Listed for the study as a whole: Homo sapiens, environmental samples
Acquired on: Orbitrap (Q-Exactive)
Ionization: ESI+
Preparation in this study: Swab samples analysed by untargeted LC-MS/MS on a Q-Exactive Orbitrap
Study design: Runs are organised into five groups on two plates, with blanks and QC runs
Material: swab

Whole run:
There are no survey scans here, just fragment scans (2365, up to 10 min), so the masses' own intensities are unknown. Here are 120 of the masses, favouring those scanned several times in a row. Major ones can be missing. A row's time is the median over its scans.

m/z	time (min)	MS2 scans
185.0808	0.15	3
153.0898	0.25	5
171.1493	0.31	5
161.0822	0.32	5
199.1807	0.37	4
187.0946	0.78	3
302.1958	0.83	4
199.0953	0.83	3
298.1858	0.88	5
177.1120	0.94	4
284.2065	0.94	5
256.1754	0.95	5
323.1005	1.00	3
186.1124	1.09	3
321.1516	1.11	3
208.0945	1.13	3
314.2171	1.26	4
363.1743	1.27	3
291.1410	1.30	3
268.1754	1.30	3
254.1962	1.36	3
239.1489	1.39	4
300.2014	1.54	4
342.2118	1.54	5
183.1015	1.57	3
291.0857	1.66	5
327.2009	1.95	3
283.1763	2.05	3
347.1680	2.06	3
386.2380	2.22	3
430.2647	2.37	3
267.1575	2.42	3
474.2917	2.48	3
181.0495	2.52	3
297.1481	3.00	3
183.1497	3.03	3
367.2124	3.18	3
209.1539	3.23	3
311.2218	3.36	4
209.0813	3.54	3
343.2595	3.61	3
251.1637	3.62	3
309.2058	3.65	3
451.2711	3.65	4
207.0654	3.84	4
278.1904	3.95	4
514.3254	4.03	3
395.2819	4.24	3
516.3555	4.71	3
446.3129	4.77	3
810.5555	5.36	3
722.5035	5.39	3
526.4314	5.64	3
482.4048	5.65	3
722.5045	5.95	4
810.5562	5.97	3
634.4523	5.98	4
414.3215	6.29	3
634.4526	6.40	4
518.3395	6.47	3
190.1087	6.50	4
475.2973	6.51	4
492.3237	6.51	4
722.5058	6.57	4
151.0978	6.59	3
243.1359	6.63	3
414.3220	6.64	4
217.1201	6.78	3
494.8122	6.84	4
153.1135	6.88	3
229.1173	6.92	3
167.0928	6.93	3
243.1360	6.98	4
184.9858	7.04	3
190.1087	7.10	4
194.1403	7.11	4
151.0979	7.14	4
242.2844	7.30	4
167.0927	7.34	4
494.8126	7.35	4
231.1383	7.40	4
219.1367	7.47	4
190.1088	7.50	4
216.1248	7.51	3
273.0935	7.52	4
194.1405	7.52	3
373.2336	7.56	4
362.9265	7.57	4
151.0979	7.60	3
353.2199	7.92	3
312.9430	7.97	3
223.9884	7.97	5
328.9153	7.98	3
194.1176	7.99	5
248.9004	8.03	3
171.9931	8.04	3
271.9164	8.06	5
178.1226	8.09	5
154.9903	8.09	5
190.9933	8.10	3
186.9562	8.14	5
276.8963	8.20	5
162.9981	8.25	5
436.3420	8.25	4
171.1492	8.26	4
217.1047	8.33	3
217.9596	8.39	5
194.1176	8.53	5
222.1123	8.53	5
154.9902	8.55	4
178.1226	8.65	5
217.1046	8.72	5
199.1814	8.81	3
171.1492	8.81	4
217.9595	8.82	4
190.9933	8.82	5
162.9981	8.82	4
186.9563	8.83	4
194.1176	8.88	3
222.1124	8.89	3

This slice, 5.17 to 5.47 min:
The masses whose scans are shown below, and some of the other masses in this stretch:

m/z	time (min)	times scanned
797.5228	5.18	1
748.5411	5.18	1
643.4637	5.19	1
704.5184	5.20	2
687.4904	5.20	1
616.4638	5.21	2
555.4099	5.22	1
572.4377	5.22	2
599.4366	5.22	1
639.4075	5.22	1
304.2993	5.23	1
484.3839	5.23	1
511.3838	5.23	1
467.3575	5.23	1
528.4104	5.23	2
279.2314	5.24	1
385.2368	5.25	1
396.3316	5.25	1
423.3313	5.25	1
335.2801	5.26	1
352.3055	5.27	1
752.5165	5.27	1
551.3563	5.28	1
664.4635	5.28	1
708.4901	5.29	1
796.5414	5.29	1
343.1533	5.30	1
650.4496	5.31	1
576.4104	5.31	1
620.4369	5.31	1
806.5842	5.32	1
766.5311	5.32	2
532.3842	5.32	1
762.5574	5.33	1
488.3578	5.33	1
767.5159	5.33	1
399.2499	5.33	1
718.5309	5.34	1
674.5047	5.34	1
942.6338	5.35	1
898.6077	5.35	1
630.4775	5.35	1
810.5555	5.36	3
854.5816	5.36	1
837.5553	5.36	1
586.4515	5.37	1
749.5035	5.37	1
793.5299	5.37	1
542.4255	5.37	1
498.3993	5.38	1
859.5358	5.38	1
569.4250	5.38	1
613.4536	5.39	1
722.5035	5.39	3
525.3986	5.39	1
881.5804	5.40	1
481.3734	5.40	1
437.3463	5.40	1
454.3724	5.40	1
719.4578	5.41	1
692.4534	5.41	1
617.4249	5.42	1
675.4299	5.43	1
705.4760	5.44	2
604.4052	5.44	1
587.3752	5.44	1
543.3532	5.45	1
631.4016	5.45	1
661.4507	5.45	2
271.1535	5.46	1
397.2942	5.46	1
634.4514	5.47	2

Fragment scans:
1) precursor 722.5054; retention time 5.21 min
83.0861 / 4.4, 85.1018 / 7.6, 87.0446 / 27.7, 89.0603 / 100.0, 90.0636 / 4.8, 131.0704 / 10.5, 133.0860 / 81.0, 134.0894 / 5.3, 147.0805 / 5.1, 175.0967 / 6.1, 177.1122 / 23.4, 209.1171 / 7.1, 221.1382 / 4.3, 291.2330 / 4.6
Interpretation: [M+NH4]+ of C37H68O12; a weak lead is CCCCCCCCCc1ccc(OCCOCCOCCOCCOCCOCCOCCOCCOCCOCCOCCO)cc1 or something close to it. (p = 0.52). Class: Phenol ethers.
Chance of each structure for C37H68O12 [M+NH4]+:
- CCCCCCCCCc1ccc(OCCOCCOCCOCCOCCOCCOCCOCCOCCOCCOCCO)cc1, p=34%
- CCCCCCC(C)(C)c1ccc(OCCOCCOCCOCCOCCOCCOCCOCCOCCOCCOCCO)cc1, p=9%
- CCC(C)CCC(CC)c1ccc(OCCOCCOCCOCCOCCOCCOCCOCCOCCOCCOCCO)cc1, p=4%
- other, p=53%
Assigned peaks:
- 83.0861: C6H11+
- 85.1018: C6H13+
- 87.0446: C4H7O2+
- 89.0603: C4H9O2+
- 131.0704: C6H11O3+
- 147.0805: C10H11O+
- 175.0967: C8H15O4+
- 177.1122: C8H17O4+
- 209.1171: C12H17O3+
- 221.1382: C10H21O5+
- 291.2330: C19H31O2+

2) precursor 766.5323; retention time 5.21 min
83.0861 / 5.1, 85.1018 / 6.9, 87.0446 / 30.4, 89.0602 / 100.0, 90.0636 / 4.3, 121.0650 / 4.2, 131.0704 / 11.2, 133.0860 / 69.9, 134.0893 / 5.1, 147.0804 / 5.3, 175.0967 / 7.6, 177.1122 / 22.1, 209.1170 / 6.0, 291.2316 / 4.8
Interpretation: [M+NH4]+ of C39H72O13; a weak lead is CCCCCCCCCc1ccc(OCCOCCOCCOCCOCCOCCOCCOCCOCCOCCOCCOCCO)cc1 or something close to it. (p = 0.52).
Chance of each structure for C39H72O13 [M+NH4]+:
- CCCCCCCCCc1ccc(OCCOCCOCCOCCOCCOCCOCCOCCOCCOCCOCCOCCO)cc1, p=33%
- CCCCCCC(C)(C)c1ccc(OCCOCCOCCOCCOCCOCCOCCOCCOCCOCCOCCOCCO)cc1, p=4%
- other, p=63%
Assigned peaks:
- 83.0861: C6H11+
- 85.1018: C6H13+
- 87.0446: C4H7O2+
- 89.0602: C4H9O2+
- 121.0650: C8H9O+
- 131.0704: C6H11O3+
- 147.0804: C10H11O+
- 175.0967: C8H15O4+
- 177.1122: C8H17O4+
- 209.1170: C12H17O3+
- 291.2316: C19H31O2+

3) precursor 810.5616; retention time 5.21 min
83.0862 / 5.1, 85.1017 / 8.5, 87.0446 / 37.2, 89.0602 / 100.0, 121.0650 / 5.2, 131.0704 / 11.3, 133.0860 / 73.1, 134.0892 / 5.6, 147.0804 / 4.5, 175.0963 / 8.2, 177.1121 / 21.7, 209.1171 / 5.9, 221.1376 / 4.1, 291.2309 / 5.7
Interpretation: [M+NH4]+ of C41H76O14; a weak lead is CCCCCCCCCc1ccc(OCCOCCOCCOCCOCCOCCOCCOCCOCCOCCOCCOCCOCCO)cc1 or something close to it. (p = 0.52).
Chance of each structure for C41H76O14 [M+NH4]+:
- CCCCCCCCCc1ccc(OCCOCCOCCOCCOCCOCCOCCOCCOCCOCCOCCOCCOCCO)cc1, p=23%
- CCCCCCC(C)(C)c1ccc(OCCOCCOCCOCCOCCOCCOCCOCCOCCOCCOCCOCCOCCO)cc1, p=5%
- CCC(C)CCC(CC)c1ccc(OCCOCCOCCOCCOCCOCCOCCOCCOCCOCCOCCOCCOCCO)cc1, p=5%
- CCCCCC(C)(CC)c1ccc(OCCOCCOCCOCCOCCOCCOCCOCCOCCOCCOCCOCCOCCO)cc1, p=3%
- other, p=64%
Assigned peaks:
- 83.0862: C6H11+
- 85.1017: C6H13+
- 87.0446: C4H7O2+
- 89.0602: C4H9O2+
- 121.0650: C8H9O+
- 131.0704: C6H11O3+
- 147.0804: C10H11O+
- 175.0963: C8H15O4+
- 177.1121: C8H17O4+
- 209.1171: C12H17O3+

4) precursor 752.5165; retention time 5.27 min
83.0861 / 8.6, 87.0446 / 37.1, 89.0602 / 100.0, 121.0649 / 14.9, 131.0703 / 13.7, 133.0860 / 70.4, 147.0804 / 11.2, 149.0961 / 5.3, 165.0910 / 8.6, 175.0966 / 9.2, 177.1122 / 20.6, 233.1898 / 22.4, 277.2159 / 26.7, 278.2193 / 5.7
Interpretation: Tentatively CC(C)(C)CC(C)(C)c1ccc(OCCOCCOCCOCCOCCOCCOCCOCCOCCOCCOCCOCCO)cc1 (C38H70O13, [M+NH4]+). (p = 0.58). Class: Benzene and substituted derivatives.
Chance of each structure for C38H70O13 [M+NH4]+:
- CC(C)(C)CC(C)(C)c1ccc(OCCOCCOCCOCCOCCOCCOCCOCCOCCOCCOCCOCCO)cc1, p=58%
- CCCCCCCCc1ccc(OCCOCCOCCOCCOCCOCCOCCOCCOCCOCCOCCOCCO)cc1, p=8%
- other, p=34%
Assigned peaks:
- 83.0861: C6H11+
- 87.0446: C4H7O2+
- 89.0602: C4H9O2+
- 121.0649: C8H9O+
- 131.0703: C6H11O3+
- 147.0804: C10H11O+
- 149.0961: C10H13O+
- 165.0910: C10H13O2+
- 175.0966: C8H15O4+
- 177.1122: C8H17O4+
- 233.1898: C16H25O+
- 277.2159: C18H29O2+

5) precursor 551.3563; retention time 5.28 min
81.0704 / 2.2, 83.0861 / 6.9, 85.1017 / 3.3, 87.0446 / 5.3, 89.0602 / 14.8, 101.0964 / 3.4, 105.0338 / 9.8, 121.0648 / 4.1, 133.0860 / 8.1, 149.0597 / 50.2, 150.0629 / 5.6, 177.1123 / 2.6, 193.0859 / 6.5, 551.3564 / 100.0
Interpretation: C29H52NaO8+; most likely C29H52O8 as [M+Na]+. No structure assigned. A better scan would help confirm this. (p = 0.71).
Chance of each structure for C29H52O8 [M+Na]+:
- CCCCCCC(C)(C)c1ccc(OCCOCCOCCOCCOCCOCCOCCO)cc1, p=31%
- CCC(C)(C)CC(C)(C)c1ccc(OCCOCCOCCOCCOCCOCCOCCO)cc1 (in silico), p=3%
- other, p=66%
Assigned peaks:
- 81.0704: C6H9+
- 83.0861: C6H11+
- 85.1017: C6H13+
- 87.0446: C4H7O2+
- 101.0964: C6H13O+
- 105.0338: C7H5O+
- 121.0648: C8H9O+
- 149.0597: C9H9O2+
- 193.0859: C11H13O3+
- 551.3564: precursor

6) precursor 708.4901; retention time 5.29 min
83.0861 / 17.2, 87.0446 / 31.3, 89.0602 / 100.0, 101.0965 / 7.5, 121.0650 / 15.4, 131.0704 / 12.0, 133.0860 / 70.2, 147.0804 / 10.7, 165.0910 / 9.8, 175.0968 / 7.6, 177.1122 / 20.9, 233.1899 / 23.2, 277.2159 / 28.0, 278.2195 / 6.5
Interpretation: Tentatively Octoxynol-11, CC(C)(C)CC(C)(C)c1ccc(OCCOCCOCCOCCOCCOCCOCCOCCOCCOCCOCCO)cc1 (C36H66O12, [M+NH4]+). (p = 0.57).
Chance of each structure for C36H66O12 [M+NH4]+:
- Octoxynol-11, CC(C)(C)CC(C)(C)c1ccc(OCCOCCOCCOCCOCCOCCOCCOCCOCCOCCOCCO)cc1, p=57%
- CCCCCCCCc1ccc(OCCOCCOCCOCCOCCOCCOCCOCCOCCOCCOCCO)cc1, p=8%
- other, p=35%
Assigned peaks:
- 83.0861: C6H11+
- 87.0446: C4H7O2+
- 89.0602: C4H9O2+
- 101.0965: C6H13O+
- 121.0650: C8H9O+
- 131.0704: C6H11O3+
- 147.0804: C10H11O+
- 165.0910: C10H13O2+
- 175.0968: C8H15O4+
- 177.1122: C8H17O4+
- 233.1899: C16H25O+
- 277.2159: C18H29O2+

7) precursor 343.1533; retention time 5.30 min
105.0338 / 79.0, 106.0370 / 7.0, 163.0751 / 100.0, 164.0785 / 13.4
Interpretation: Tentatively Di(propylene glycol) dibenzoate, CC(COCC(C)OC(=O)c1ccccc1)OC(=O)c1ccccc1 (C20H22O5, [M+H]+). (p = 0.61).
Chance of each structure for C20H22O5 [M+H]+:
- Di(propylene glycol) dibenzoate, CC(COCC(C)OC(=O)c1ccccc1)OC(=O)c1ccccc1, p=61%
- 2-(2-benzoyloxypropoxy)propyl benzoate, CC(COC(=O)c1ccccc1)OCC(C)OC(=O)c1ccccc1, p=11%
- 3-(3-benzoyloxypropoxy)propyl benzoate, O=C(OCCCOCCCOC(=O)c1ccccc1)c1ccccc1, p=10%
- 2-(1-benzoyloxypropan-2-yloxy)propyl benzoate, CC(COC(=O)c1ccccc1)OC(C)COC(=O)c1ccccc1, p=9%
- other, p=9%
Assigned peaks:
- 105.0338: C7H5O+
- 163.0751: C10H11O2+

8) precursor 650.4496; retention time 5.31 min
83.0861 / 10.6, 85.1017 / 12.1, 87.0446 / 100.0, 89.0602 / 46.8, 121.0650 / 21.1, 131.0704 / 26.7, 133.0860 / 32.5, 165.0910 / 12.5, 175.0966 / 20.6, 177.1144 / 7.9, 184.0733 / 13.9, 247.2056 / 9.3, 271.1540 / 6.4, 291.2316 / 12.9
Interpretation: Formula C33H60O11 ([M+NH4]+), rings plus double bonds: 4. No structure assigned.
Assigned peaks:
- 83.0861: C6H11+
- 85.1017: C6H13+
- 87.0446: C4H7O2+
- 89.0602: C4H9O2+
- 121.0650: C8H9O+
- 131.0704: C6H11O3+
- 165.0910: C10H13O2+
- 175.0966: C8H15O4+
- 247.2056: C17H27O+
- 271.1540: C14H23O5+
- 291.2316: C19H31O2+

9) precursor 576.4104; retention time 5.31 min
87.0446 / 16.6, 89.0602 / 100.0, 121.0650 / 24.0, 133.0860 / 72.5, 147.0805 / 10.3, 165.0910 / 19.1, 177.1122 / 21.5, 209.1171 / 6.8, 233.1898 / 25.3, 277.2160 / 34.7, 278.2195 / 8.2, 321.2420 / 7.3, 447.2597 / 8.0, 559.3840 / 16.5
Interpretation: Tentatively Anapoe-X-114, CC(C)(C)CC(C)(C)c1ccc(OCCOCCOCCOCCOCCOCCOCCOCCO)cc1 (C30H54O9, [M+NH4]+). (p = 0.52).
Chance of each structure for C30H54O9 [M+NH4]+:
- Anapoe-X-114, CC(C)(C)CC(C)(C)c1ccc(OCCOCCOCCOCCOCCOCCOCCOCCO)cc1, p=52%
- CCCCCCCCc1ccc(OCCOCCOCCOCCOCCOCCOCCOCCO)cc1, p=11%
- other, p=37%
Assigned peaks:
- 87.0446: C4H7O2+
- 89.0602: C4H9O2+
- 121.0650: C8H9O+
- 147.0805: C10H11O+
- 165.0910: C10H13O2+
- 177.1122: C8H17O4+
- 209.1171: C12H17O3+
- 233.1898: C16H25O+
- 277.2160: C18H29O2+
- 447.2597: C22H39O9+
- 559.3840: C30H55O9+ (NH3 lost)

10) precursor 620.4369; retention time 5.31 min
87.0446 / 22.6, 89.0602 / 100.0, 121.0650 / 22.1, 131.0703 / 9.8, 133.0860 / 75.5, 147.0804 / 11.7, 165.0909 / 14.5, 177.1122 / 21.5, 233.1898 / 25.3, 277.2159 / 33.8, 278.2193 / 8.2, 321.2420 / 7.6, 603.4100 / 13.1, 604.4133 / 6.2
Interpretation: Tentatively Igepal CA, CC(C)(C)CC(C)(C)c1ccc(OCCOCCOCCOCCOCCOCCOCCOCCOCCO)cc1 (C32H58O10, [M+NH4]+). (p = 0.55). Class: Benzene and substituted derivatives.
Chance of each structure for C32H58O10 [M+NH4]+:
- Igepal CA, CC(C)(C)CC(C)(C)c1ccc(OCCOCCOCCOCCOCCOCCOCCOCCOCCO)cc1, p=55%
- CCCCCCCCc1ccc(OCCOCCOCCOCCOCCOCCOCCOCCOCCO)cc1, p=13%
- other, p=32%
Assigned peaks:
- 87.0446: C4H7O2+
- 89.0602: C4H9O2+
- 121.0650: C8H9O+
- 131.0703: C6H11O3+
- 147.0804: C10H11O+
- 165.0909: C10H13O2+
- 177.1122: C8H17O4+
- 233.1898: C16H25O+
- 277.2159: C18H29O2+
- 321.2420: C20H33O3+
- 603.4100: C32H59O10+ (NH3 lost)

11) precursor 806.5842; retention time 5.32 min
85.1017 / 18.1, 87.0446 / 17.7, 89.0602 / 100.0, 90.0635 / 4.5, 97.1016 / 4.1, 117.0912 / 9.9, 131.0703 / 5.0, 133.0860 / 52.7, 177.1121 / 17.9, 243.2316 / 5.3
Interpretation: [M+NH4]+ of C39H80O15; a weak lead is CCCCCCCCCCCOCCOCCOCCOCCOCCOCCOCCOCCOCCOCCOCCOCCOCCOCCO or something close to it. (p = 0.51).
Assigned peaks:
- 85.1017: C6H13+
- 87.0446: C4H7O2+
- 89.0602: C4H9O2+
- 97.1016: C7H13+
- 117.0912: C6H13O2+
- 131.0703: C6H11O3+
- 177.1121: C8H17O4+
- 243.2316: C15H31O2+

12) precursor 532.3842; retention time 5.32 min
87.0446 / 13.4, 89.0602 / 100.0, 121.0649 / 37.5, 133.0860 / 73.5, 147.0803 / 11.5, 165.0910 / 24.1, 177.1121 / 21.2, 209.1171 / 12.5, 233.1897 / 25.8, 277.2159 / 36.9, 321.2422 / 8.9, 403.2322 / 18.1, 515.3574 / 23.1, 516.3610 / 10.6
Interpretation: [M+NH4]+ of C28H50O8; a weak lead is CC(C)(C)CC(C)(C)c1ccc(OCCOCCOCCOCCOCCOCCOCCO)cc1 or something close to it. (p = 0.52). Class: Benzene and substituted derivatives.
Chance of each structure for C28H50O8 [M+NH4]+:
- CC(C)(C)CC(C)(C)c1ccc(OCCOCCOCCOCCOCCOCCOCCO)cc1, p=44%
- other, p=56%
Assigned peaks:
- 87.0446: C4H7O2+
- 121.0649: C8H9O+
- 147.0803: C10H11O+
- 165.0910: C10H13O2+
- 209.1171: C12H17O3+
- 233.1897: C16H25O+
- 277.2159: C18H29O2+
- 403.2322: C20H35O8+
- 515.3574: C28H51O8+ (NH3 lost)

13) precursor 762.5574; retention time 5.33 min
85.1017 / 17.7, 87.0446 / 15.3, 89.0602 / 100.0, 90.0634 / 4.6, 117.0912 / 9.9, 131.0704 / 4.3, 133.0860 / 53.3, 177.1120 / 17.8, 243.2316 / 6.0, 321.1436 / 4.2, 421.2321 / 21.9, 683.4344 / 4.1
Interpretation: C37H80NO14+; most likely C37H76O14 as [M+NH4]+. No structure assigned. (p = 0.85). Class: Organooxygen compounds.
Chance of each structure for C37H76O14 [M+NH4]+:
- CCCCCCCCCCCOCCOCCOCCOCCOCCOCCOCCOCCOCCOCCOCCOCCOCCO, p=46%
- other, p=54%
Assigned peaks:
- 85.1017: C6H13+
- 87.0446: C4H7O2+
- 89.0602: C4H9O2+
- 117.0912: C6H13O2+
- 131.0704: C6H11O3+
- 177.1120: C8H17O4+
- 243.2316: C15H31O2+

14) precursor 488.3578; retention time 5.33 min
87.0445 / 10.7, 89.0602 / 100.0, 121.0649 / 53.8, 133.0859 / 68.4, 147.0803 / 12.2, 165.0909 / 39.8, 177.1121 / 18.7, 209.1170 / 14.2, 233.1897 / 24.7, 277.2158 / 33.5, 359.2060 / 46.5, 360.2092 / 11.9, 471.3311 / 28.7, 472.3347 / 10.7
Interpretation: Tentatively CC(C)(C)CC(C)(C)c1ccc(OCCOCCOCCOCCOCCOCCO)cc1 (C26H46O7, [M+NH4]+). (p = 0.62). Class: Benzene and substituted derivatives.
Chance of each structure for C26H46O7 [M+NH4]+:
- CC(C)(C)CC(C)(C)c1ccc(OCCOCCOCCOCCOCCOCCO)cc1, p=62%
- other, p=38%
Assigned peaks:
- 87.0445: C4H7O2+
- 121.0649: C8H9O+
- 147.0803: C10H11O+
- 165.0909: C10H13O2+
- 209.1170: C12H17O3+
- 233.1897: C16H25O+
- 359.2060: C18H31O7+
- 471.3311: C26H47O7+ (NH3 lost)

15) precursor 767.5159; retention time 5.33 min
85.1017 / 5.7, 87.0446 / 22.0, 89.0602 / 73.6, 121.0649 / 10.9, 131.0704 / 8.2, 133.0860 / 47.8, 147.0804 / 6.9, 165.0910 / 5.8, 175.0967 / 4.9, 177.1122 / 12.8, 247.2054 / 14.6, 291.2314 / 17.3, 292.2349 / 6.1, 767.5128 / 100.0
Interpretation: Small ions: 131.0704 C6H11O3+, 121.0649 C8H9O+, 89.0602 C4H9O2+, 87.0446 C4H7O2+, 85.1017 C6H13+.

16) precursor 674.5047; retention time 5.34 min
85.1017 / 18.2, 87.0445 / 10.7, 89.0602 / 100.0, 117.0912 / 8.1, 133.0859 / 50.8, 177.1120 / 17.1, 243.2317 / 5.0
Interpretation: [M+NH4]+ of C33H68O12; a weak lead is CCCCCCCCCCCOCCOCCOCCOCCOCCOCCOCCOCCOCCOCCOCCO or something close to it. (p = 0.62).
Assigned peaks:
- 85.1017: C6H13+
- 87.0445: C4H7O2+
- 89.0602: C4H9O2+
- 117.0912: C6H13O2+
- 177.1120: C8H17O4+
- 243.2317: C15H31O2+

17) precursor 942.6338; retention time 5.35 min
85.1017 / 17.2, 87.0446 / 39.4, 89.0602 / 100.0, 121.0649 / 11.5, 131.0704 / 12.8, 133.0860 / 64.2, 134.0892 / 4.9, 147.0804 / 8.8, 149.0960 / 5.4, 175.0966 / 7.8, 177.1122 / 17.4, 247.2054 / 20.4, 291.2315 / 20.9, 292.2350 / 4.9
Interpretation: [M+NH4]+ of C47H88O17; a weak lead is CCCCCCCCCc1ccc(OCCOCCOCCOCCOCCOCCOCCOCCOCCOCCOCCOCCOCCOCCOCCOCCO)cc1 or something close to it. (p = 0.51).
Chance of each structure for C47H88O17 [M+NH4]+:
- CCCCCCCCCc1ccc(OCCOCCOCCOCCOCCOCCOCCOCCOCCOCCOCCOCCOCCOCCOCCOCCO)cc1, p=22%
- other, p=78%
Assigned peaks:
- 85.1017: C6H13+
- 87.0446: C4H7O2+
- 89.0602: C4H9O2+
- 121.0649: C8H9O+
- 131.0704: C6H11O3+
- 147.0804: C10H11O+
- 149.0960: C10H13O+
- 175.0966: C8H15O4+
- 177.1122: C8H17O4+
- 247.2054: C17H27O+
- 291.2315: C19H31O2+

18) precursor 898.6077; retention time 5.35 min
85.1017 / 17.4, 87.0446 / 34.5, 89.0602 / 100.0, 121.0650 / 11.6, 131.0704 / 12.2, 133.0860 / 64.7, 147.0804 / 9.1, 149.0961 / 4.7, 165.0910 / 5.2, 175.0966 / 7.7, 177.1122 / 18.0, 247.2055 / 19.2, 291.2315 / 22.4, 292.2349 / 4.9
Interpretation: [M+NH4]+ of C45H84O16; a weak lead is CCCCCCCCCc1ccc(OCCOCCOCCOCCOCCOCCOCCOCCOCCOCCOCCOCCOCCOCCOCCO)cc1 or something close to it. (p = 0.52).
Chance of each structure for C45H84O16 [M+NH4]+:
- CCCCCCCCCc1ccc(OCCOCCOCCOCCOCCOCCOCCOCCOCCOCCOCCOCCOCCOCCOCCO)cc1, p=39%
- CCC(C)CCC(CC)c1ccc(OCCOCCOCCOCCOCCOCCOCCOCCOCCOCCOCCOCCOCCOCCOCCO)cc1, p=4%
- other, p=57%
Assigned peaks:
- 85.1017: C6H13+
- 87.0446: C4H7O2+
- 89.0602: C4H9O2+
- 121.0650: C8H9O+
- 131.0704: C6H11O3+
- 147.0804: C10H11O+
- 149.0961: C10H13O+
- 165.0910: C10H13O2+
- 175.0966: C8H15O4+
- 177.1122: C8H17O4+
- 247.2055: C17H27O+
- 291.2315: C19H31O2+

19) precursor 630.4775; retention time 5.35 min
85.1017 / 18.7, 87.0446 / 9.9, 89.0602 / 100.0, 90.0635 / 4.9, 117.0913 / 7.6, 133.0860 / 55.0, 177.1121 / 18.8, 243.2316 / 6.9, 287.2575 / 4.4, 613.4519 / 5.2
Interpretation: [M+NH4]+ of C31H64O11; a weak lead is CCCCCCCCCCCOCCOCCOCCOCCOCCOCCOCCOCCOCCOCCO or something close to it. (p = 0.58). Class: Organooxygen compounds.
Assigned peaks:
- 85.1017: C6H13+
- 87.0446: C4H7O2+
- 89.0602: C4H9O2+
- 117.0913: C6H13O2+
- 177.1121: C8H17O4+
- 243.2316: C15H31O2+
- 287.2575: C17H35O3+
- 613.4519: C31H65O11+ (NH3 lost)

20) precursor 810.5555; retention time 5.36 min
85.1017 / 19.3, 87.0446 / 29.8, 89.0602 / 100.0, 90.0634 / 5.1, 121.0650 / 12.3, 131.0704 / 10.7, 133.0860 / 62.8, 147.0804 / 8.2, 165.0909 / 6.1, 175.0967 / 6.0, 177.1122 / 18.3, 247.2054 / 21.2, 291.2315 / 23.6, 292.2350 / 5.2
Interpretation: [M+NH4]+ of C41H76O14; a weak lead is CCCCCCCCCc1ccc(OCCOCCOCCOCCOCCOCCOCCOCCOCCOCCOCCOCCOCCO)cc1 or something close to it. (p = 0.52).
Chance of each structure for C41H76O14 [M+NH4]+:
- CCCCCCCCCc1ccc(OCCOCCOCCOCCOCCOCCOCCOCCOCCOCCOCCOCCOCCO)cc1, p=23%
- CCCCCCC(C)(C)c1ccc(OCCOCCOCCOCCOCCOCCOCCOCCOCCOCCOCCOCCOCCO)cc1, p=5%
- CCC(C)CCC(CC)c1ccc(OCCOCCOCCOCCOCCOCCOCCOCCOCCOCCOCCOCCOCCO)cc1, p=5%
- CCCCCC(C)(CC)c1ccc(OCCOCCOCCOCCOCCOCCOCCOCCOCCOCCOCCOCCOCCO)cc1, p=3%
- other, p=64%
Assigned peaks:
- 85.1017: C6H13+
- 87.0446: C4H7O2+
- 89.0602: C4H9O2+
- 121.0650: C8H9O+
- 131.0704: C6H11O3+
- 147.0804: C10H11O+
- 165.0909: C10H13O2+
- 175.0967: C8H15O4+
- 177.1122: C8H17O4+
- 247.2054: C17H27O+
- 291.2315: C19H31O2+

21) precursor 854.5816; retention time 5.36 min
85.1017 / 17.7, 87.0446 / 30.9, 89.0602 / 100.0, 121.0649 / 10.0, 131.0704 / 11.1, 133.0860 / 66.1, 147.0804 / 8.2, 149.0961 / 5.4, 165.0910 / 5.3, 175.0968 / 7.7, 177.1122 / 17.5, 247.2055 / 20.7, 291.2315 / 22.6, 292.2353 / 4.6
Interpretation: [M+NH4]+ of C43H80O15; a weak lead is CCCCCCCCCc1ccc(OCCOCCOCCOCCOCCOCCOCCOCCOCCOCCOCCOCCOCCOCCO)cc1 or something close to it. (p = 0.52). Class: Phenol ethers.
Chance of each structure for C43H80O15 [M+NH4]+:
- CCCCCCCCCc1ccc(OCCOCCOCCOCCOCCOCCOCCOCCOCCOCCOCCOCCOCCOCCO)cc1, p=33%
- CCC(C)CCC(CC)c1ccc(OCCOCCOCCOCCOCCOCCOCCOCCOCCOCCOCCOCCOCCOCCO)cc1, p=6%
- CCCCCCC(C)(C)c1ccc(OCCOCCOCCOCCOCCOCCOCCOCCOCCOCCOCCOCCOCCOCCO)cc1, p=4%
- other, p=57%
Assigned peaks:
- 85.1017: C6H13+
- 87.0446: C4H7O2+
- 89.0602: C4H9O2+
- 121.0649: C8H9O+
- 131.0704: C6H11O3+
- 147.0804: C10H11O+
- 149.0961: C10H13O+
- 165.0910: C10H13O2+
- 175.0968: C8H15O4+
- 177.1122: C8H17O4+
- 247.2055: C17H27O+
- 291.2315: C19H31O2+

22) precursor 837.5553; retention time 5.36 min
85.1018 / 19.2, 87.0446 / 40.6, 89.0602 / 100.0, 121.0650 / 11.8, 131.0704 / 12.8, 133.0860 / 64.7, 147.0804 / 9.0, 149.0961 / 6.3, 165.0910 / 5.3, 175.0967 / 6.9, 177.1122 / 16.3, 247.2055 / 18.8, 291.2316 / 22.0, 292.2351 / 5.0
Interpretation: Comes out with scan 21, and the two masses fit one molecule, C43H80O15, as [M+NH4]+ there and [M+H]+ here. [M+H]+ of C43H80O15; a weak lead is CCCCCCCCCc1ccc(OCCOCCOCCOCCOCCOCCOCCOCCOCCOCCOCCOCCOCCOCCO)cc1 or something close to it. (p = 0.51). Class: Phenol ethers.
Chance of each structure for C43H80O15 [M+H]+:
- CCCCCCCCCc1ccc(OCCOCCOCCOCCOCCOCCOCCOCCOCCOCCOCCOCCOCCOCCO)cc1, p=42%
- CCC(C)CCC(CC)c1ccc(OCCOCCOCCOCCOCCOCCOCCOCCOCCOCCOCCOCCOCCOCCO)cc1, p=3%
- other, p=55%
Assigned peaks:
- 85.1018: C6H13+
- 87.0446: C4H7O2+
- 89.0602: C4H9O2+
- 121.0650: C8H9O+
- 131.0704: C6H11O3+
- 147.0804: C10H11O+
- 149.0961: C10H13O+
- 165.0910: C10H13O2+
- 175.0967: C8H15O4+
- 177.1122: C8H17O4+
- 247.2055: C17H27O+
- 291.2316: C19H31O2+

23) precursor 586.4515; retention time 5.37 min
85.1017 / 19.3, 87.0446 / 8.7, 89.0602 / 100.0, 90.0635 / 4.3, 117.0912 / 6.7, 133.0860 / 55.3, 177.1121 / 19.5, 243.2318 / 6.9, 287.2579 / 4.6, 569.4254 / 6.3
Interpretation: [M+NH4]+ of C29H60O10; a weak lead is CCCCCCCCCCCOCCOCCOCCOCCOCCOCCOCCOCCOCCO or something close to it. (p = 0.60). Class: Organooxygen compounds.
Assigned peaks:
- 85.1017: C6H13+
- 87.0446: C4H7O2+
- 89.0602: C4H9O2+
- 117.0912: C6H13O2+
- 177.1121: C8H17O4+
- 243.2318: C15H31O2+
- 287.2579: C17H35O3+
- 569.4254: C29H61O10+ (NH3 lost)

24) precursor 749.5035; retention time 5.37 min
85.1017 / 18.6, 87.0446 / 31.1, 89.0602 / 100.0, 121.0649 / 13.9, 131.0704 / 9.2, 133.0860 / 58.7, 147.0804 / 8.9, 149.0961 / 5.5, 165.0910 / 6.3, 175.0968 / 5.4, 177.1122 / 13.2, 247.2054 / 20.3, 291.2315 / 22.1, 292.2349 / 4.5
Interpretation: Appears at about the same time as scan 2, and the two masses fit one molecule, C39H72O13, as [M+NH4]+ there and [M+H]+ here. [M+H]+ of C39H72O13; a weak lead is CCCCCCCCCc1ccc(OCCOCCOCCOCCOCCOCCOCCOCCOCCOCCOCCOCCO)cc1 or something close to it. (p = 0.52). Class: Phenol ethers.
Chance of each structure for C39H72O13 [M+H]+:
- CCCCCCCCCc1ccc(OCCOCCOCCOCCOCCOCCOCCOCCOCCOCCOCCOCCO)cc1, p=38%
- other, p=62%
Assigned peaks:
- 85.1017: C6H13+
- 87.0446: C4H7O2+
- 89.0602: C4H9O2+
- 121.0649: C8H9O+
- 131.0704: C6H11O3+
- 147.0804: C10H11O+
- 149.0961: C10H13O+
- 165.0910: C10H13O2+
- 175.0968: C8H15O4+
- 177.1122: C8H17O4+
- 247.2054: C17H27O+
- 291.2315: C19H31O2+

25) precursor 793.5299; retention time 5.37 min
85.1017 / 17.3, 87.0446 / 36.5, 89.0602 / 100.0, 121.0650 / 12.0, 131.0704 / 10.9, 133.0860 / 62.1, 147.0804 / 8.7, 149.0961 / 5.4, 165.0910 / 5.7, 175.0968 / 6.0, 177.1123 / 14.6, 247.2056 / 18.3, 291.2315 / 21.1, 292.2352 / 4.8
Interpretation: Comes out with scan 3, and together they fit one molecule, C41H76O14, as [M+NH4]+ there and [M+H]+ here. [M+H]+ of C41H76O14; a weak lead is CCCCCCCCCc1ccc(OCCOCCOCCOCCOCCOCCOCCOCCOCCOCCOCCOCCOCCO)cc1 or something close to it. (p = 0.52). Class: Phenol ethers.
Chance of each structure for C41H76O14 [M+H]+:
- CCCCCCCCCc1ccc(OCCOCCOCCOCCOCCOCCOCCOCCOCCOCCOCCOCCOCCO)cc1, p=31%
- CCC(C)CCC(CC)c1ccc(OCCOCCOCCOCCOCCOCCOCCOCCOCCOCCOCCOCCOCCO)cc1, p=5%
- CCCCCCC(C)(C)c1ccc(OCCOCCOCCOCCOCCOCCOCCOCCOCCOCCOCCOCCOCCO)cc1, p=3%
- other, p=61%
Assigned peaks:
- 85.1017: C6H13+
- 87.0446: C4H7O2+
- 89.0602: C4H9O2+
- 121.0650: C8H9O+
- 131.0704: C6H11O3+
- 147.0804: C10H11O+
- 149.0961: C10H13O+
- 165.0910: C10H13O2+
- 175.0968: C8H15O4+
- 177.1123: C8H17O4+
- 247.2056: C17H27O+
- 291.2315: C19H31O2+

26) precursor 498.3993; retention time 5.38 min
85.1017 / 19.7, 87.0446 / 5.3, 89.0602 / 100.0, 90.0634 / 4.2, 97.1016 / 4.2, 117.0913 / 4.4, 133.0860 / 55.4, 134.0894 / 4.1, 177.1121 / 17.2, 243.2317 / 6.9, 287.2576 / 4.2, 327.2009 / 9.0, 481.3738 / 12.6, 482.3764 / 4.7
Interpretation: [M+NH4]+ of C25H52O8; a weak lead is CCCCCCCCCCCOCCOCCOCCOCCOCCOCCOCCO or something close to it. (p = 0.56). Class: Organooxygen compounds.
Assigned peaks:
- 85.1017: C6H13+
- 87.0446: C4H7O2+
- 89.0602: C4H9O2+
- 97.1016: C7H13+
- 117.0913: C6H13O2+
- 177.1121: C8H17O4+
- 243.2317: C15H31O2+
- 327.2009: C14H31O8+
- 481.3738: C25H53O8+ (NH3 lost)

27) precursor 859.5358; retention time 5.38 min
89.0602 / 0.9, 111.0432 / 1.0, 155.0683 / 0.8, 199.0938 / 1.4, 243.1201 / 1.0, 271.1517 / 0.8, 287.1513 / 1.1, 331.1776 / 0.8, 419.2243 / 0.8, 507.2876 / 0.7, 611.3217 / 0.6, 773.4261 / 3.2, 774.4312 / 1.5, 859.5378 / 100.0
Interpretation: Comes out with scan 21, and together they fit one molecule, C43H80O15, as [M+NH4]+ there and [M+Na]+ here. So this ion is probably C43H80NaO15+.

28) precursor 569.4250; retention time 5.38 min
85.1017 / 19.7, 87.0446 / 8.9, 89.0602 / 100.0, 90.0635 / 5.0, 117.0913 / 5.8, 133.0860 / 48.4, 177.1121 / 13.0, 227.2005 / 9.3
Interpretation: Appears at about the same time as scan 23, and the two masses fit one molecule, C29H60O10, as [M+NH4]+ there and [M+H]+ here. [M+H]+ of C29H60O10; a weak lead is CCCCCCCCCCCOCCOCCOCCOCCOCCOCCOCCOCCOCCO or something close to it. (p = 0.50). Class: Organooxygen compounds.
Assigned peaks:
- 85.1017: C6H13+
- 87.0446: C4H7O2+
- 89.0602: C4H9O2+
- 117.0913: C6H13O2+
- 177.1121: C8H17O4+
- 227.2005: C14H27O2+

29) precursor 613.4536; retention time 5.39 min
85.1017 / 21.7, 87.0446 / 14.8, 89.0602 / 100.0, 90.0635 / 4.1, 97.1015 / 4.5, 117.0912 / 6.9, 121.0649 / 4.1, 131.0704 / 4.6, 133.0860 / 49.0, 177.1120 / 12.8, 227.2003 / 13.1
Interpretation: [M+H]+ of C31H64O11; a weak lead is CCCCCCCCCCCOCCOCCOCCOCCOCCOCCOCCOCCOCCOCCO or something close to it. (p = 0.56).
Assigned peaks:
- 85.1017: C6H13+
- 87.0446: C4H7O2+
- 89.0602: C4H9O2+
- 97.1015: C7H13+
- 117.0912: C6H13O2+
- 121.0649: C8H9O+
- 131.0704: C6H11O3+
- 177.1120: C8H17O4+
- 227.2003: C14H27O2+

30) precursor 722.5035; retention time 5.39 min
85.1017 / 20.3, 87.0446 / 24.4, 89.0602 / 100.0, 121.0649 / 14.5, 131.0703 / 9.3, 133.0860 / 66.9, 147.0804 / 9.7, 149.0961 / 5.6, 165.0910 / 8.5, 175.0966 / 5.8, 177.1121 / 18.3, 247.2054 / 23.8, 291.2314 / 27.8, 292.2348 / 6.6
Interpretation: [M+NH4]+ of C37H68O12; a weak lead is CCCCCCCCCc1ccc(OCCOCCOCCOCCOCCOCCOCCOCCOCCOCCOCCO)cc1 or something close to it. (p = 0.52). Class: Phenol ethers.
Chance of each structure for C37H68O12 [M+NH4]+:
- CCCCCCCCCc1ccc(OCCOCCOCCOCCOCCOCCOCCOCCOCCOCCOCCO)cc1, p=34%
- CCCCCCC(C)(C)c1ccc(OCCOCCOCCOCCOCCOCCOCCOCCOCCOCCOCCO)cc1, p=9%
- CCC(C)CCC(CC)c1ccc(OCCOCCOCCOCCOCCOCCOCCOCCOCCOCCOCCO)cc1, p=4%
- other, p=53%
Assigned peaks:
- 85.1017: C6H13+
- 87.0446: C4H7O2+
- 89.0602: C4H9O2+
- 121.0649: C8H9O+
- 131.0703: C6H11O3+
- 147.0804: C10H11O+
- 149.0961: C10H13O+
- 165.0910: C10H13O2+
- 175.0966: C8H15O4+
- 177.1121: C8H17O4+
- 247.2054: C17H27O+
- 291.2314: C19H31O2+

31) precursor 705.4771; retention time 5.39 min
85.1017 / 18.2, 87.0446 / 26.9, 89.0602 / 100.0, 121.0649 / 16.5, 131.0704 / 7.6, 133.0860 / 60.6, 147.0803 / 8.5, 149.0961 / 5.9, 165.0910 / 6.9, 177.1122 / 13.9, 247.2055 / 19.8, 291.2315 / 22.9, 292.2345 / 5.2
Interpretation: Comes out with scan 1, and the two masses fit one molecule, C37H68O12, as [M+NH4]+ there and [M+H]+ here. [M+H]+ of C37H68O12; a weak lead is CCCCCCCCCc1ccc(OCCOCCOCCOCCOCCOCCOCCOCCOCCOCCOCCO)cc1 or something close to it. (p = 0.52). Class: Phenol ethers.
Chance of each structure for C37H68O12 [M+H]+:
- CCCCCCCCCc1ccc(OCCOCCOCCOCCOCCOCCOCCOCCOCCOCCOCCO)cc1, p=38%
- CCCCCCC(C)(C)c1ccc(OCCOCCOCCOCCOCCOCCOCCOCCOCCOCCOCCO)cc1, p=4%
- CCC(C)CCC(CC)c1ccc(OCCOCCOCCOCCOCCOCCOCCOCCOCCOCCOCCO)cc1, p=3%
- other, p=55%
Assigned peaks:
- 85.1017: C6H13+
- 87.0446: C4H7O2+
- 89.0602: C4H9O2+
- 121.0649: C8H9O+
- 131.0704: C6H11O3+
- 147.0803: C10H11O+
- 149.0961: C10H13O+
- 165.0910: C10H13O2+
- 177.1122: C8H17O4+
- 247.2055: C17H27O+
- 291.2315: C19H31O2+

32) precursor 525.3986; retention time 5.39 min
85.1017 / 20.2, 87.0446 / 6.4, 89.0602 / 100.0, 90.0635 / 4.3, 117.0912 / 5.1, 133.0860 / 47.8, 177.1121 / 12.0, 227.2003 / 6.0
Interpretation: [M+H]+ of C27H56O9; a weak lead is CCCCCCCCCCCOCCOCCOCCOCCOCCOCCOCCOCCO or something close to it. (p = 0.55). Class: Organooxygen compounds.
Assigned peaks:
- 85.1017: C6H13+
- 87.0446: C4H7O2+
- 89.0602: C4H9O2+
- 117.0912: C6H13O2+
- 177.1121: C8H17O4+
- 227.2003: C14H27O2+

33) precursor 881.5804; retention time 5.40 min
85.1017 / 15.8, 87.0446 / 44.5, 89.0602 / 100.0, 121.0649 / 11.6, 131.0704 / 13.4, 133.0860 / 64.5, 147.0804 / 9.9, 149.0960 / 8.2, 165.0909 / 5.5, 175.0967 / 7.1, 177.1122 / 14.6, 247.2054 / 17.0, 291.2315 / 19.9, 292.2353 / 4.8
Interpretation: Appears at about the same time as scan 18, and together they fit one molecule, C45H84O16, as [M+NH4]+ there and [M+H]+ here. [M+H]+ of C45H84O16; a weak lead is CCCCCCCCCc1ccc(OCCOCCOCCOCCOCCOCCOCCOCCOCCOCCOCCOCCOCCOCCOCCO)cc1 or something close to it. (p = 0.51).
Chance of each structure for C45H84O16 [M+H]+:
- CCCCCCCCCc1ccc(OCCOCCOCCOCCOCCOCCOCCOCCOCCOCCOCCOCCOCCOCCOCCO)cc1, p=41%
- CCC(C)CCC(CC)c1ccc(OCCOCCOCCOCCOCCOCCOCCOCCOCCOCCOCCOCCOCCOCCOCCO)cc1, p=4%
- other, p=55%
Assigned peaks:
- 85.1017: C6H13+
- 87.0446: C4H7O2+
- 89.0602: C4H9O2+
- 121.0649: C8H9O+
- 131.0704: C6H11O3+
- 147.0804: C10H11O+
- 149.0960: C10H13O+
- 165.0909: C10H13O2+
- 175.0967: C8H15O4+
- 177.1122: C8H17O4+
- 247.2054: C17H27O+
- 291.2315: C19H31O2+

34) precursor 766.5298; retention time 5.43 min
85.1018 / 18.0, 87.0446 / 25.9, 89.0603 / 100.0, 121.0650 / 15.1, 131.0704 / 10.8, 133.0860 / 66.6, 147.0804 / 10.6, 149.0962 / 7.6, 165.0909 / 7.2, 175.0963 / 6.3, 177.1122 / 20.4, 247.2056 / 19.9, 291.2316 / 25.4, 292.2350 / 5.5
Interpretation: [M+NH4]+ of C39H72O13; a weak lead is CCCCCCCCCc1ccc(OCCOCCOCCOCCOCCOCCOCCOCCOCCOCCOCCOCCO)cc1 or something close to it. (p = 0.52).
Chance of each structure for C39H72O13 [M+NH4]+:
- CCCCCCCCCc1ccc(OCCOCCOCCOCCOCCOCCOCCOCCOCCOCCOCCOCCO)cc1, p=33%
- CCCCCCC(C)(C)c1ccc(OCCOCCOCCOCCOCCOCCOCCOCCOCCOCCOCCOCCO)cc1, p=4%
- other, p=63%
Assigned peaks:
- 85.1018: C6H13+
- 87.0446: C4H7O2+
- 89.0603: C4H9O2+
- 121.0650: C8H9O+
- 131.0704: C6H11O3+
- 147.0804: C10H11O+
- 149.0962: C10H13O+
- 165.0909: C10H13O2+
- 175.0963: C8H15O4+
- 177.1122: C8H17O4+
- 247.2056: C17H27O+
- 291.2316: C19H31O2+

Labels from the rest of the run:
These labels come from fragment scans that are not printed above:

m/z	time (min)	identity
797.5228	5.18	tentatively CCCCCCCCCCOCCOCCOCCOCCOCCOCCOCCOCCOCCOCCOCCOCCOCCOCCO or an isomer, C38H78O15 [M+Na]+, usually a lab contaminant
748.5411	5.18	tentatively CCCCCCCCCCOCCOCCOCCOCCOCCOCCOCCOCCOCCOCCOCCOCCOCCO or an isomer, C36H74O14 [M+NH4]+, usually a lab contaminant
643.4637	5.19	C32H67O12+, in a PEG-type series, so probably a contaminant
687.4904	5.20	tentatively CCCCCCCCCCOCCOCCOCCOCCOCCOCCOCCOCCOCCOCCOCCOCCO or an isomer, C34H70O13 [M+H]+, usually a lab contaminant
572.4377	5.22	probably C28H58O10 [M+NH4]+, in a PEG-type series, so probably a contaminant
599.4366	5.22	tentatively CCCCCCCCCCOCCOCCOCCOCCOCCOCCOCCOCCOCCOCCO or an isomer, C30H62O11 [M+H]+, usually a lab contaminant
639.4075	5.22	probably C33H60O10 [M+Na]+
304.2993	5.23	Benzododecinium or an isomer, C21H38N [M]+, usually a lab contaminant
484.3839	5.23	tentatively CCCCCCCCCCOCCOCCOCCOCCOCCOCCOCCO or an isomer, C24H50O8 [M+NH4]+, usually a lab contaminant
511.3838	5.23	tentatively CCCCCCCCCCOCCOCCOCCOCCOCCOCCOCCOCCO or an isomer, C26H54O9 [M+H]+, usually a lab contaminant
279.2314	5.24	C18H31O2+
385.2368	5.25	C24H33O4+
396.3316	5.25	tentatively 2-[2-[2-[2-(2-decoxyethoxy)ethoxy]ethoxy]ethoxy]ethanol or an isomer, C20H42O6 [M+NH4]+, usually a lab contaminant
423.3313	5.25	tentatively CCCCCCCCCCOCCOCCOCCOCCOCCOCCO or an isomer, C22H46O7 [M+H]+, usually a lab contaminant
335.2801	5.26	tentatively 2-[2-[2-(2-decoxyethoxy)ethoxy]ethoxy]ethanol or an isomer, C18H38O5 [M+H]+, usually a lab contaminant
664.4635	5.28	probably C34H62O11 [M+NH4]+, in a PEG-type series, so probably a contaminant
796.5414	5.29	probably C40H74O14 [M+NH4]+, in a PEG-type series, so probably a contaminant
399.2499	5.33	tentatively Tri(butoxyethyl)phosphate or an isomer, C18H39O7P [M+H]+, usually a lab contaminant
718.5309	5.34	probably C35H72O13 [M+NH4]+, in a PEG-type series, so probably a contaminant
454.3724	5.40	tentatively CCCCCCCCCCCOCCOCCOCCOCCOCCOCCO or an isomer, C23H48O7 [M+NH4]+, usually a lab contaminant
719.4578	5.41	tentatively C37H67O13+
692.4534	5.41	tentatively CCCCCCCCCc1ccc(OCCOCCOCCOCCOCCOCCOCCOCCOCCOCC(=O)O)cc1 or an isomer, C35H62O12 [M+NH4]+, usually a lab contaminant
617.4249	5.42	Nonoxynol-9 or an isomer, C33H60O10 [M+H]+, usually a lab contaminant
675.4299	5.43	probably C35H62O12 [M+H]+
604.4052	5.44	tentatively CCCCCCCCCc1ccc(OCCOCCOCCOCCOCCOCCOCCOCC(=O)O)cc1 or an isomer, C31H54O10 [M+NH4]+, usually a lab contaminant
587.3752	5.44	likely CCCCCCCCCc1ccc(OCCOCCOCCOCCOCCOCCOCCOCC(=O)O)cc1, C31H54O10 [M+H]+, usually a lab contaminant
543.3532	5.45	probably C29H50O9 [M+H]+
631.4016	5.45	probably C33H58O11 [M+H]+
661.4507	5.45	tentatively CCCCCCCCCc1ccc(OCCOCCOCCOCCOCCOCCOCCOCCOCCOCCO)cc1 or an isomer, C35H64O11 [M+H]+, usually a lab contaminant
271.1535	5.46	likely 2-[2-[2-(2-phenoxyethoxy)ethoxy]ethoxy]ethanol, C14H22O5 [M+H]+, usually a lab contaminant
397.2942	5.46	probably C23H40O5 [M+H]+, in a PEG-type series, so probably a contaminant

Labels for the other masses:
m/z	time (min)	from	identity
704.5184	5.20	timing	probably [M+NH4]+ of the molecule that gives 687.4904 (C34H70O13), usually a lab contaminant
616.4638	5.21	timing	probably [M+NH4]+ of the molecule that gives 599.4366 (tentatively CCCCCCCCCCOCCOCCOCCOCCOCCOCCOCCOCCOCCOCCO or an isomer), usually a lab contaminant
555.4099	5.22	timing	probably [M+H]+ of the molecule that gives 572.4377 (C28H58O10), in a PEG-type series, so probably a contaminant
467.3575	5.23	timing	probably [M+H]+ of the molecule that gives 484.3839 (tentatively CCCCCCCCCCOCCOCCOCCOCCOCCOCCOCCO or an isomer), usually a lab contaminant
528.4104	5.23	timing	probably [M+NH4]+ of the molecule that gives 511.3838 (tentatively CCCCCCCCCCOCCOCCOCCOCCOCCOCCOCCOCCO or an isomer), usually a lab contaminant
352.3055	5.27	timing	probably [M+NH4]+ of the molecule that gives 335.2801 (C18H38O5), usually a lab contaminant
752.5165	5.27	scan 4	tentatively CC(C)(C)CC(C)(C)c1ccc(OCCOCCOCCOCCOCCOCCOCCOCCOCCOCCOCCOCCO)cc1, C38H70O13 [M+NH4]+, usually a lab contaminant
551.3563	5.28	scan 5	probably C29H52O8 [M+Na]+
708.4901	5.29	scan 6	tentatively Octoxynol-11, C36H66O12 [M+NH4]+, usually a lab contaminant
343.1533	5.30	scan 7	tentatively Di(propylene glycol) dibenzoate, C20H22O5 [M+H]+, usually a lab contaminant
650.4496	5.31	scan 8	probably C33H60O11 [M+NH4]+
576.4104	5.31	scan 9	tentatively Anapoe-X-114, C30H54O9 [M+NH4]+, usually a lab contaminant
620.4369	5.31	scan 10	tentatively Igepal CA, C32H58O10 [M+NH4]+, usually a lab contaminant
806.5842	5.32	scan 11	tentatively CCCCCCCCCCCOCCOCCOCCOCCOCCOCCOCCOCCOCCOCCOCCOCCOCCOCCO or an isomer, C39H80O15 [M+NH4]+, usually a lab contaminant
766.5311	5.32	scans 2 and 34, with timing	probably [M+NH4]+ of the molecule that gives 749.5035 (C39H72O13), usually a lab contaminant
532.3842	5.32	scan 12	tentatively CC(C)(C)CC(C)(C)c1ccc(OCCOCCOCCOCCOCCOCCOCCO)cc1 or an isomer, C28H50O8 [M+NH4]+, usually a lab contaminant
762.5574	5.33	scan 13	probably C37H76O14 [M+NH4]+, in a PEG-type series, so probably a contaminant
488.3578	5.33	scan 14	tentatively CC(C)(C)CC(C)(C)c1ccc(OCCOCCOCCOCCOCCOCCO)cc1, C26H46O7 [M+NH4]+, usually a lab contaminant
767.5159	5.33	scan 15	unlabelled
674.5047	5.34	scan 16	tentatively CCCCCCCCCCCOCCOCCOCCOCCOCCOCCOCCOCCOCCOCCOCCO or an isomer, C33H68O12 [M+NH4]+, usually a lab contaminant
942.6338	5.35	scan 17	tentatively CCCCCCCCCc1ccc(OCCOCCOCCOCCOCCOCCOCCOCCOCCOCCOCCOCCOCCOCCOCCOCCO)cc1 or an isomer, C47H88O17 [M+NH4]+, usually a lab contaminant
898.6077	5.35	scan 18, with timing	probably [M+NH4]+ of the molecule that gives 881.5804 (C45H84O16), usually a lab contaminant
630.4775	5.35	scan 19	tentatively CCCCCCCCCCCOCCOCCOCCOCCOCCOCCOCCOCCOCCOCCO or an isomer, C31H64O11 [M+NH4]+, usually a lab contaminant
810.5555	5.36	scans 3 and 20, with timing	probably [M+NH4]+ of the molecule that gives 793.5299 (C41H76O14), usually a lab contaminant
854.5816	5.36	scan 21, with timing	probably [M+NH4]+ of the molecule that gives 837.5553 (C43H80O15), usually a lab contaminant
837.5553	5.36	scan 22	tentatively CCCCCCCCCc1ccc(OCCOCCOCCOCCOCCOCCOCCOCCOCCOCCOCCOCCOCCOCCO)cc1 or an isomer, C43H80O15 [M+H]+, usually a lab contaminant
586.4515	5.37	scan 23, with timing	probably [M+NH4]+ of the molecule that gives 569.4250 (tentatively CCCCCCCCCCCOCCOCCOCCOCCOCCOCCOCCOCCOCCO or an isomer), usually a lab contaminant
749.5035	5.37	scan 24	tentatively CCCCCCCCCc1ccc(OCCOCCOCCOCCOCCOCCOCCOCCOCCOCCOCCOCCO)cc1 or an isomer, C39H72O13 [M+H]+, usually a lab contaminant
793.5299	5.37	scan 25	tentatively CCCCCCCCCc1ccc(OCCOCCOCCOCCOCCOCCOCCOCCOCCOCCOCCOCCOCCO)cc1 or an isomer, C41H76O14 [M+H]+, usually a lab contaminant
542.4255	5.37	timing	probably [M+NH4]+ of the molecule that gives 525.3986 (tentatively CCCCCCCCCCCOCCOCCOCCOCCOCCOCCOCCOCCO or an isomer), usually a lab contaminant
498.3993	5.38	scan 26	tentatively CCCCCCCCCCCOCCOCCOCCOCCOCCOCCOCCO or an isomer, C25H52O8 [M+NH4]+, usually a lab contaminant
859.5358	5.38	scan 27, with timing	probably [M+Na]+ of the molecule that gives 837.5553 (C43H80O15), usually a lab contaminant
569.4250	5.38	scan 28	tentatively CCCCCCCCCCCOCCOCCOCCOCCOCCOCCOCCOCCOCCO or an isomer, C29H60O10 [M+H]+, usually a lab contaminant
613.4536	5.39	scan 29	tentatively CCCCCCCCCCCOCCOCCOCCOCCOCCOCCOCCOCCOCCOCCO or an isomer, C31H64O11 [M+H]+, usually a lab contaminant
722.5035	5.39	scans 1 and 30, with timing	probably [M+NH4]+ of the molecule that gives 705.4760 (C37H68O12), usually a lab contaminant
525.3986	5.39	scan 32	tentatively CCCCCCCCCCCOCCOCCOCCOCCOCCOCCOCCOCCO or an isomer, C27H56O9 [M+H]+, usually a lab contaminant
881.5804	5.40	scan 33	tentatively CCCCCCCCCc1ccc(OCCOCCOCCOCCOCCOCCOCCOCCOCCOCCOCCOCCOCCOCCOCCO)cc1 or an isomer, C45H84O16 [M+H]+, usually a lab contaminant
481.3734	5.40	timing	probably [M+H]+ of the molecule that gives 498.3993 (tentatively CCCCCCCCCCCOCCOCCOCCOCCOCCOCCOCCO or an isomer), usually a lab contaminant
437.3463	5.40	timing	probably [M+H]+ of the molecule that gives 454.3724 (tentatively CCCCCCCCCCCOCCOCCOCCOCCOCCOCCO or an isomer), usually a lab contaminant
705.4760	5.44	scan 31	tentatively CCCCCCCCCc1ccc(OCCOCCOCCOCCOCCOCCOCCOCCOCCOCCOCCO)cc1 or an isomer, C37H68O12 [M+H]+, usually a lab contaminant
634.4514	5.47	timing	probably [M+NH4]+ of the molecule that gives 617.4249 (Nonoxynol-9 or an isomer), usually a lab contaminant

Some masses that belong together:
- At 5.20 min, 2 masses probably come from one molecule, tentatively CCCCCCCCCCOCCOCCOCCOCCOCCOCCOCCOCCOCCOCCOCCOCCO or an isomer (C34H70O13), usually a lab contaminant: 687.4904 [M+H]+ and 704.5184 [M+NH4]+.
- At 5.22 min, 2 masses probably come from one molecule, C28H58O10, in a PEG-type series, so probably a contaminant: 572.4377 [M+NH4]+ and 555.4099 [M+H]+.
- At 5.22 min, 2 masses probably come from one molecule, tentatively CCCCCCCCCCOCCOCCOCCOCCOCCOCCOCCOCCOCCOCCO or an isomer (C30H62O11), usually a lab contaminant: 599.4366 [M+H]+ and 616.4638 [M+NH4]+.
- At 5.23 min, 2 masses probably come from one molecule, tentatively CCCCCCCCCCOCCOCCOCCOCCOCCOCCOCCO or an isomer (C24H50O8), usually a lab contaminant: 484.3839 [M+NH4]+ and 467.3575 [M+H]+.
- At 5.23 min, 2 masses probably come from one molecule, tentatively CCCCCCCCCCOCCOCCOCCOCCOCCOCCOCCOCCO or an isomer (C26H54O9), usually a lab contaminant: 511.3838 [M+H]+ and 528.4104 [M+NH4]+.
- At 5.26 min, 2 masses probably come from one molecule, tentatively 2-[2-[2-(2-decoxyethoxy)ethoxy]ethoxy]ethanol or an isomer (C18H38O5), usually a lab contaminant: 335.2801 [M+H]+ and 352.3055 [M+NH4]+.
- At 5.36 min, 3 masses probably come from one molecule, tentatively CCCCCCCCCc1ccc(OCCOCCOCCOCCOCCOCCOCCOCCOCCOCCOCCOCCOCCOCCO)cc1 or an isomer (C43H80O15), usually a lab contaminant: 837.5553 [M+H]+, 859.5358 [M+Na]+ and 854.5816 [M+NH4]+.
- At 5.37 min, 2 masses probably come from one molecule, tentatively CCCCCCCCCc1ccc(OCCOCCOCCOCCOCCOCCOCCOCCOCCOCCOCCOCCO)cc1 or an isomer (C39H72O13), usually a lab contaminant: 749.5035 [M+H]+ and 766.5311 [M+NH4]+.
- At 5.37 min, 2 masses probably come from one molecule, tentatively CCCCCCCCCc1ccc(OCCOCCOCCOCCOCCOCCOCCOCCOCCOCCOCCOCCOCCO)cc1 or an isomer (C41H76O14), usually a lab contaminant: 793.5299 [M+H]+ and 810.5555 [M+NH4]+.
- At 5.38 min, 2 masses probably come from one molecule, tentatively CCCCCCCCCCCOCCOCCOCCOCCOCCOCCOCCO or an isomer (C25H52O8), usually a lab contaminant: 498.3993 [M+NH4]+ and 481.3734 [M+H]+.
- At 5.38 min, 2 masses probably come from one molecule, tentatively CCCCCCCCCCCOCCOCCOCCOCCOCCOCCOCCOCCOCCO or an isomer (C29H60O10), usually a lab contaminant: 569.4250 [M+H]+ and 586.4515 [M+NH4]+.
- At 5.39 min, 2 masses probably come from one molecule, tentatively CCCCCCCCCCCOCCOCCOCCOCCOCCOCCOCCOCCO or an isomer (C27H56O9), usually a lab contaminant: 525.3986 [M+H]+ and 542.4255 [M+NH4]+.
- At 5.40 min, 2 masses probably come from one molecule, tentatively CCCCCCCCCc1ccc(OCCOCCOCCOCCOCCOCCOCCOCCOCCOCCOCCOCCOCCOCCOCCO)cc1 or an isomer (C45H84O16), usually a lab contaminant: 881.5804 [M+H]+ and 898.6077 [M+NH4]+.
- At 5.40 min, 2 masses probably come from one molecule, tentatively CCCCCCCCCCCOCCOCCOCCOCCOCCOCCO or an isomer (C23H48O7), usually a lab contaminant: 454.3724 [M+NH4]+ and 437.3463 [M+H]+.
- At 5.42 min, 2 masses probably come from one molecule, Nonoxynol-9 or an isomer (C33H60O10), usually a lab contaminant: 617.4249 [M+H]+ and 634.4514 [M+NH4]+.
- At 5.44 min, 2 masses probably come from one molecule, tentatively CCCCCCCCCc1ccc(OCCOCCOCCOCCOCCOCCOCCOCCOCCOCCOCCO)cc1 or an isomer (C37H68O12), usually a lab contaminant: 705.4760 [M+H]+ and 722.5035 [M+NH4]+.